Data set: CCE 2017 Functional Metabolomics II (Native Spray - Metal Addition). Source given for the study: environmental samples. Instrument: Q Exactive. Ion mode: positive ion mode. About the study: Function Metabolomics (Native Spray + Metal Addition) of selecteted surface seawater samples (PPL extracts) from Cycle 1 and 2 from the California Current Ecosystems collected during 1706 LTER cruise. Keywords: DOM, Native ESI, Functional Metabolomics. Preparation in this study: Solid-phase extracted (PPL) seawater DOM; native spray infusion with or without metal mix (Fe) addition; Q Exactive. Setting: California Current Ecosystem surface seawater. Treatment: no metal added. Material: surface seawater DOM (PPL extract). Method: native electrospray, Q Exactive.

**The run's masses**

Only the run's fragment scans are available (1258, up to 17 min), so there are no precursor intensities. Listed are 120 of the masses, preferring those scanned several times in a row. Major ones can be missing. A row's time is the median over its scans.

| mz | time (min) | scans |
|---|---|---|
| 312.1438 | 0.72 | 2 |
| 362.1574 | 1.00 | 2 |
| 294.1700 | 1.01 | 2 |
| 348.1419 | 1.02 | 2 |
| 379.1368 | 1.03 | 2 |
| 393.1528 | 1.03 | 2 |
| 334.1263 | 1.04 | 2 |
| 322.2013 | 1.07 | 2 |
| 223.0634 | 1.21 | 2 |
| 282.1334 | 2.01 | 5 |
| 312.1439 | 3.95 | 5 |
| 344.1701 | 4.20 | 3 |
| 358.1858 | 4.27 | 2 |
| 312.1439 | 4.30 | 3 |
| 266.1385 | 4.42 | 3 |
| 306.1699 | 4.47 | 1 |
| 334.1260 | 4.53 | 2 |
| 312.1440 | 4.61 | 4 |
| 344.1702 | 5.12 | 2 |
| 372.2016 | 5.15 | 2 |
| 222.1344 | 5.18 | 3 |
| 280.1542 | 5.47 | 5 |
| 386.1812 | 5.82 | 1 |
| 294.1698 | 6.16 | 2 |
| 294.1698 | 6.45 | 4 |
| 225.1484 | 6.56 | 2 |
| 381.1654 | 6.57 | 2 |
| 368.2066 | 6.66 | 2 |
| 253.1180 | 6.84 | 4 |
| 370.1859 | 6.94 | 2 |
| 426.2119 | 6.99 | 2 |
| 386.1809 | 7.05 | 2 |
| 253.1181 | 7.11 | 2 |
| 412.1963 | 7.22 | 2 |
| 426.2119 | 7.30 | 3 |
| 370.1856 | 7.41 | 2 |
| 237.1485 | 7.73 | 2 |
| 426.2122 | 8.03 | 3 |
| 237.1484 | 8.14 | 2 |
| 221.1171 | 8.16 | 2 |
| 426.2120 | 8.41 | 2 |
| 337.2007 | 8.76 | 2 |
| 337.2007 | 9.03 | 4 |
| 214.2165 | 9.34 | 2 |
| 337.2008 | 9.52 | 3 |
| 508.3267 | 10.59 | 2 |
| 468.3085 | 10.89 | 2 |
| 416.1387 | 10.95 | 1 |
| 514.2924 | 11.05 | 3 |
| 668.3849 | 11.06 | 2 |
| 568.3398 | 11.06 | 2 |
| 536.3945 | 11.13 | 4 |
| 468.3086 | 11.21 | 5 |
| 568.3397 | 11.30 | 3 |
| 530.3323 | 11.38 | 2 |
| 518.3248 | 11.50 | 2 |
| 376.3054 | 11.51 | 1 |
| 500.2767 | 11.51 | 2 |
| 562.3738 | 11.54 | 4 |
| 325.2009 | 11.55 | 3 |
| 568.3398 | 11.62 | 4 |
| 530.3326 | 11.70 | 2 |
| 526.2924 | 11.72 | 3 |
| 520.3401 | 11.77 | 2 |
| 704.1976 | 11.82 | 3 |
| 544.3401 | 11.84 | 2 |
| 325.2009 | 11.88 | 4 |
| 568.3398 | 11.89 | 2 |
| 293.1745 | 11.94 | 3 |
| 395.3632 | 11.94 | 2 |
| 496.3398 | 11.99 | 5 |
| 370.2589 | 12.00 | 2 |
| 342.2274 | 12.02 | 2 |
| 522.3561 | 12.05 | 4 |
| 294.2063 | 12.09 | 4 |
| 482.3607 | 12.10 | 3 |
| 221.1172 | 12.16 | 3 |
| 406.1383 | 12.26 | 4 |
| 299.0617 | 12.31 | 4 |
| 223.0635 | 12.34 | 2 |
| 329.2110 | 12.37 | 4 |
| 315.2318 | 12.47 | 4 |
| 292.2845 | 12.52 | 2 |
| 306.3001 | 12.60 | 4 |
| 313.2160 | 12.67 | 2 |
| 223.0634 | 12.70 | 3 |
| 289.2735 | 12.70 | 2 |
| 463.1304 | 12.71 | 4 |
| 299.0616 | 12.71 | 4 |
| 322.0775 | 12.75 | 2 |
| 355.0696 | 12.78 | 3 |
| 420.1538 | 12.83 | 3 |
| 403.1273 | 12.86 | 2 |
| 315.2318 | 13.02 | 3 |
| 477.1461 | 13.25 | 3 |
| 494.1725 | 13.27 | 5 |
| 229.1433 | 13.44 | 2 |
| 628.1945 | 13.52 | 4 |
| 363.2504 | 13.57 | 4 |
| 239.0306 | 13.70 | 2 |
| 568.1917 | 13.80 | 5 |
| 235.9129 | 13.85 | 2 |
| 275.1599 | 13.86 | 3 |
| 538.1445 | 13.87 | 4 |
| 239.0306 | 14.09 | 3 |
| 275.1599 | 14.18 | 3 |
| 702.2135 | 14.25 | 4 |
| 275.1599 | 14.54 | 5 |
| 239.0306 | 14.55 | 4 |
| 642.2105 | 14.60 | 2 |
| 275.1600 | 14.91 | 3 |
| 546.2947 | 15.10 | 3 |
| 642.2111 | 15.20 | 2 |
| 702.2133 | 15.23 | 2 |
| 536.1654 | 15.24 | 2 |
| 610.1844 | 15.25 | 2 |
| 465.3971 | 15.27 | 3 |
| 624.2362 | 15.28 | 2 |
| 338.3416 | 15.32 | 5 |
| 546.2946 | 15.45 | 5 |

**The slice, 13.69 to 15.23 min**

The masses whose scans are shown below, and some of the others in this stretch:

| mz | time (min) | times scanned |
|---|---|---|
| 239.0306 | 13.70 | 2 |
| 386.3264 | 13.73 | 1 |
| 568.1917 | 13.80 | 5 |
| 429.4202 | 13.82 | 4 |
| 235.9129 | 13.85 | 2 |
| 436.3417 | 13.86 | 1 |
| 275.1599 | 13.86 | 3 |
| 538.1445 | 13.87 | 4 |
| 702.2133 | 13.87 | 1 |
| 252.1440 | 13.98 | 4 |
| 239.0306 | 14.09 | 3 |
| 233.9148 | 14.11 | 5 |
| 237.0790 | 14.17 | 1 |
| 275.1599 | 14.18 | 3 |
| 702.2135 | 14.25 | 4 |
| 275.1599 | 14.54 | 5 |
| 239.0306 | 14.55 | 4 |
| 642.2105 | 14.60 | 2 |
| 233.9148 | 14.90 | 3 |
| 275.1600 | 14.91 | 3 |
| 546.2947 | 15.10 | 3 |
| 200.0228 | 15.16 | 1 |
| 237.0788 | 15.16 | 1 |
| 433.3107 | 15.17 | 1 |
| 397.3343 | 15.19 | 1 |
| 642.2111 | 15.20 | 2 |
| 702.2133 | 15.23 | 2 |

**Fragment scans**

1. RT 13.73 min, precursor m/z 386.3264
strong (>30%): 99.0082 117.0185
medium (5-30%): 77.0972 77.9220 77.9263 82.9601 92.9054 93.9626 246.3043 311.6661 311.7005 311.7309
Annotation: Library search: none. Formula candidates: C22H44NO4+ 0.53. Under C22H44NO4+: fragments: 117.0185 C4H5O4+, 99.0082 C4H3O3+.

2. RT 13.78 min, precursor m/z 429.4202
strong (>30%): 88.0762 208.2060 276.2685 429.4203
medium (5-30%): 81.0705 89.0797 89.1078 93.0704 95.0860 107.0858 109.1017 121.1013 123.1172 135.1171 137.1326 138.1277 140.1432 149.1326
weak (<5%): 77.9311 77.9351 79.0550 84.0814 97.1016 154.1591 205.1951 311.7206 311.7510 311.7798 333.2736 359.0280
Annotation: Tentatively CC(C)=CCNCCCCN(CC=C(C)C)CC1C(C)=CCC2C(C)(C)CCCC12C or a related isomer (C29H52N2, [M+H]+). Estimated probability 0.50.
Peak formulas, by exact mass:
  429.4203 precursor
  276.2685 C19H34N+ (loss of C10H19N)
  208.2060 C14H26N+
  205.1951 C15H25+
  149.1326 C11H17+
  140.1432 C9H18N+
  138.1277 C9H16N+
  137.1326 C10H17+
  135.1171 C10H15+
  123.1172 C9H15+
  121.1013 C9H13+
  109.1017 C8H13+
  107.0858 C8H11+
  95.0860 C7H11+
  93.0704 C7H9+
  89.1078 C4H13N2+
  84.0814 C5H10N+
  81.0705 C6H9+
Possible structures for C29H52N2 [M+H]+ (probability):
  0.19 CC(C)=CCNCCCCN(CC=C(C)C)CC1C(C)=CCC2C(C)(C)CCCC12C
  0.10 CC(C)=CCCC(C)=CCCC(C)=CCNCCCCNCC=C(C)CCC=C(C)C (in silico)
  0.71 something else

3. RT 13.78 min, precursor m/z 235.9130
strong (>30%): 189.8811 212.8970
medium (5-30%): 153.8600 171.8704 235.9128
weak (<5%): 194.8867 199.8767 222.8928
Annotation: Reads as inorganic or metal-containing ion. Estimated probability 0.80.

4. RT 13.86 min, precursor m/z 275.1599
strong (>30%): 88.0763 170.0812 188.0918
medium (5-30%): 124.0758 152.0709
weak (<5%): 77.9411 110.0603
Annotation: Tentative composition C12H23N2O5+. Estimated probability 0.57.
Peak formulas, by exact mass:
  188.0918 C8H14NO4+ (loss of C4H9NO)
  170.0812 C8H12NO3+ (loss of C4H11NO2)
  124.0758 C7H10NO+ (loss of C5H13NO4)
  88.0763 C4H10NO+ (loss of C8H13NO4)

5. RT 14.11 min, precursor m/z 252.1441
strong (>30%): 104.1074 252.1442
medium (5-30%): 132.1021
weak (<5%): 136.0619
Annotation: Ion C10H22NO6+, likely [M]+ of C10H22NO6; structure open. Estimated probability 0.80.
Peak formulas, by exact mass:
  252.1442 precursor
  132.1021 C6H14NO2+ (loss of C4H8O4)
  104.1074 C5H14NO+ (loss of C5H8O5)
Possible structures for C10H22NO6 [M]+ (probability):
  0.20 C[N+](C)(C)CCOC(=O)C(O)C(O)C(O)CO (in silico)
  0.80 something else

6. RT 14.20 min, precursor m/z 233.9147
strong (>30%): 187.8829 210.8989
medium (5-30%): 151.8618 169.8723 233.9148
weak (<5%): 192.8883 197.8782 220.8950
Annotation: Reads as inorganic or metal-containing ion. Estimated probability 0.80.

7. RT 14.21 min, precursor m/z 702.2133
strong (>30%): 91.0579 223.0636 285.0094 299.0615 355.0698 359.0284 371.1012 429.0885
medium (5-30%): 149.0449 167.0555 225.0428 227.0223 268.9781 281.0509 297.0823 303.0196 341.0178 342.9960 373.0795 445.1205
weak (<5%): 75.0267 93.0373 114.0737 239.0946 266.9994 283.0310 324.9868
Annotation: Reads as siloxane background ion. Estimated probability 0.95.

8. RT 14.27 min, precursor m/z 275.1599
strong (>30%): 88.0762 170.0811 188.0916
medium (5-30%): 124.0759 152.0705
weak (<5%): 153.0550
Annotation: Tentative composition C12H23N2O5+. Estimated probability 0.57.
Peak formulas, by exact mass:
  188.0916 C8H14NO4+ (loss of C4H9NO)
  170.0811 C8H12NO3+ (loss of C4H11NO2)
  124.0759 C7H10NO+ (loss of C5H13NO4)
  88.0762 C4H10NO+ (loss of C8H13NO4)

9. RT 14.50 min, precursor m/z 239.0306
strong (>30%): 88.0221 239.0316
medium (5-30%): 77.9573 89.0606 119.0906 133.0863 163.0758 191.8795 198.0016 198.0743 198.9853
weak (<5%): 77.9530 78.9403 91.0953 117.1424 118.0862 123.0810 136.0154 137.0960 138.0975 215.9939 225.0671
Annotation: Ion C10H11N2OS2+, likely [M+H]+ of C10H10N2OS2; structure open. Estimated probability 0.72.
Peak formulas, by exact mass:
  239.0316 precursor
  88.0221 C3H6NS+ (loss of C7H5NOS)
Possible structures for C10H10N2OS2 [M+H]+ (probability):
  0.17 CN(C)C(=S)Oc1nc2ccccc2s1 (in silico)
  0.83 something else

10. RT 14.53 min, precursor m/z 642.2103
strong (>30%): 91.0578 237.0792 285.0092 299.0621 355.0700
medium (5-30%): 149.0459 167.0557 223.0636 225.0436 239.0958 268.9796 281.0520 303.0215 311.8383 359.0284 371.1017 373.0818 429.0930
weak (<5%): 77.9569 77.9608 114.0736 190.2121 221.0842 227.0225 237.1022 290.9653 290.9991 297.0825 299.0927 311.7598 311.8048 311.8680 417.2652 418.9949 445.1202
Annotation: Reads as siloxane background ion. Estimated probability 0.95.

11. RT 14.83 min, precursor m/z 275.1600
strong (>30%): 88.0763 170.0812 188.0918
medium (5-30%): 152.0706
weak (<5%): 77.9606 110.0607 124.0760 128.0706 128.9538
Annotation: Tentative composition C12H23N2O5+. Estimated probability 0.57.
Peak formulas, by exact mass:
  188.0918 C8H14NO4+ (loss of C4H9NO)
  170.0812 C8H12NO3+ (loss of C4H11NO2)
  124.0760 C7H10NO+ (loss of C5H13NO4)
  88.0763 C4H10NO+ (loss of C8H13NO4)

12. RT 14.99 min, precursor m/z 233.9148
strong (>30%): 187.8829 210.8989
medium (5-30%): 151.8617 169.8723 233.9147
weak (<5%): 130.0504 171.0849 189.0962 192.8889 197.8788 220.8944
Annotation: Reads as inorganic or metal-containing ion. Estimated probability 0.80.

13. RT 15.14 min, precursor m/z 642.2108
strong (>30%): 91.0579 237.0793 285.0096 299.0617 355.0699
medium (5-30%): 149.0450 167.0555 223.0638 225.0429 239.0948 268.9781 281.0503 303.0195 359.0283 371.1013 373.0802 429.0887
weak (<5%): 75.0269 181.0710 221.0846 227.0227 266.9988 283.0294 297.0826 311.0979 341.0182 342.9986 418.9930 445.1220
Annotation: Reads as siloxane background ion. Estimated probability 0.95.

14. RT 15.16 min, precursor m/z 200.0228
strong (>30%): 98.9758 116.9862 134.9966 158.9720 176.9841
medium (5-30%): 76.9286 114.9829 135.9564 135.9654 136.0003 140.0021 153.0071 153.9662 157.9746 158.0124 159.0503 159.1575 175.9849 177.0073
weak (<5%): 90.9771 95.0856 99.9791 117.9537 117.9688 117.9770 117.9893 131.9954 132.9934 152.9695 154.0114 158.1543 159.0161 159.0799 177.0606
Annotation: Reads as inorganic or metal-containing ion. Estimated probability 0.80.

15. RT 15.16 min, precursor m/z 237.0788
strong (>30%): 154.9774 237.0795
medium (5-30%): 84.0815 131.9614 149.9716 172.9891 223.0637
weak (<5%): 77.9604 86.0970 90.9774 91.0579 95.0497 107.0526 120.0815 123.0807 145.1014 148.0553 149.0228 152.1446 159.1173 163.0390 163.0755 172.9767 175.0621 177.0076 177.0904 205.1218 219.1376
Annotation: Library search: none. No confident formula. Low-mass fragments fit 145.1014 C11H13+, 120.0815 C8H10N+, 95.0497 C6H7O+, 84.0815 C5H10N+. Often a marker: 84.0815 (lysine or pipecolate immonium); isomers are possible.

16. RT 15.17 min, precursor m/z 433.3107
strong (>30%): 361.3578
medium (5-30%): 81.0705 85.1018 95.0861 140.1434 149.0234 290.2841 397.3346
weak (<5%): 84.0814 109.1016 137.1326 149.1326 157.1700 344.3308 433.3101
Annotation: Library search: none. No confident formula. Precursor loses HCl to 397.3346. Low-mass fragments fit 140.1434 C9H18N+, 95.0861 C7H11+, 85.1018 C6H13+, 81.0705 C6H9+.

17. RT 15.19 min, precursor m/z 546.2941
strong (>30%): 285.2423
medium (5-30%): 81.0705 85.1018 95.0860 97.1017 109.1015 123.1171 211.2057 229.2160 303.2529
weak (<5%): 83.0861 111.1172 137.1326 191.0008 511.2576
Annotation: A weak lead: SQMG 14:0, C23H44O11S, [M+NH4]+. Estimated probability 0.67.
Peak formulas, by exact mass:
  511.2576 C23H43O10S+ (loss of H2O + NH3)
  303.2529 C17H35O4+
  285.2423 C17H33O3+
  211.2057 C14H27O+
  123.1171 C9H15+
  111.1172 C8H15+
  109.1015 C8H13+
  97.1017 C7H13+
  95.0860 C7H11+
  85.1018 C6H13+
  81.0705 C6H9+

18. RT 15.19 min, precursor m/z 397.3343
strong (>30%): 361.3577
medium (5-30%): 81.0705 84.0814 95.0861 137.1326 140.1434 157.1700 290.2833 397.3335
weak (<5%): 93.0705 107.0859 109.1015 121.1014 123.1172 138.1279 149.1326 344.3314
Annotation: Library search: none. No confident formula. Precursor loses HCl to 361.3577. Low-mass fragments fit 157.1700 C9H21N2+, 140.1434 C9H18N+, 137.1326 C10H17+, 95.0861 C7H11+, 84.0814 C5H10N+, 81.0705 C6H9+.

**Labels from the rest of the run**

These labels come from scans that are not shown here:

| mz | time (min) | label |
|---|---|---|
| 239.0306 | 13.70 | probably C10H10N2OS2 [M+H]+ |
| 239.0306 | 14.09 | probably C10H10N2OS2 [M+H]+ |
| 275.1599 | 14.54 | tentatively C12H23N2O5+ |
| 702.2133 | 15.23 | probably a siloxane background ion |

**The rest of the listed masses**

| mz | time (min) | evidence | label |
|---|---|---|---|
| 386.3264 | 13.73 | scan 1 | unlabelled |
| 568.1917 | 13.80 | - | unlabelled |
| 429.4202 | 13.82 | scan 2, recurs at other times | tentatively CC(C)=CCNCCCCN(CC=C(C)C)CC1C(C)=CCC2C(C)(C)CCCC12C or an isomer, C29H52N2 [M+H]+ (perhaps background, or a peak's tail) |
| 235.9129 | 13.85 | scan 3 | probably an inorganic or metal-containing ion |
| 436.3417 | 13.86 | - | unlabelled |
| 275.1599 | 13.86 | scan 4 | tentatively C12H23N2O5+ |
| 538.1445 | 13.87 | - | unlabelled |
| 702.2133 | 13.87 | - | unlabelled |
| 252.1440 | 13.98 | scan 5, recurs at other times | probably C10H22NO6 [M]+ (perhaps background, or a peak's tail) |
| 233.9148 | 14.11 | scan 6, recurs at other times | probably an inorganic or metal-containing ion (perhaps background, or a peak's tail) |
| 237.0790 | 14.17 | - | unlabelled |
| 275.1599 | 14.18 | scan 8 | tentatively C12H23N2O5+ |
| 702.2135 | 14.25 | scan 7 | probably a siloxane background ion |
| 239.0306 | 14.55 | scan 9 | probably C10H10N2OS2 [M+H]+ |
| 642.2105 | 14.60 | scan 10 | probably a siloxane background ion |
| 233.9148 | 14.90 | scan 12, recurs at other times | probably an inorganic or metal-containing ion (perhaps background, or a peak's tail) |
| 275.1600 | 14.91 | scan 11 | tentatively C12H23N2O5+ |
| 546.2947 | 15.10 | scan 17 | tentatively SQMG 14:0, C23H44O11S [M+NH4]+ |
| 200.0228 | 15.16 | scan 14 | probably an inorganic or metal-containing ion |
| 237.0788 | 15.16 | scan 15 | unlabelled |
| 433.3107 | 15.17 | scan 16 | unlabelled |
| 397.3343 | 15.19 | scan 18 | unlabelled |
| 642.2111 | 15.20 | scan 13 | probably a siloxane background ion |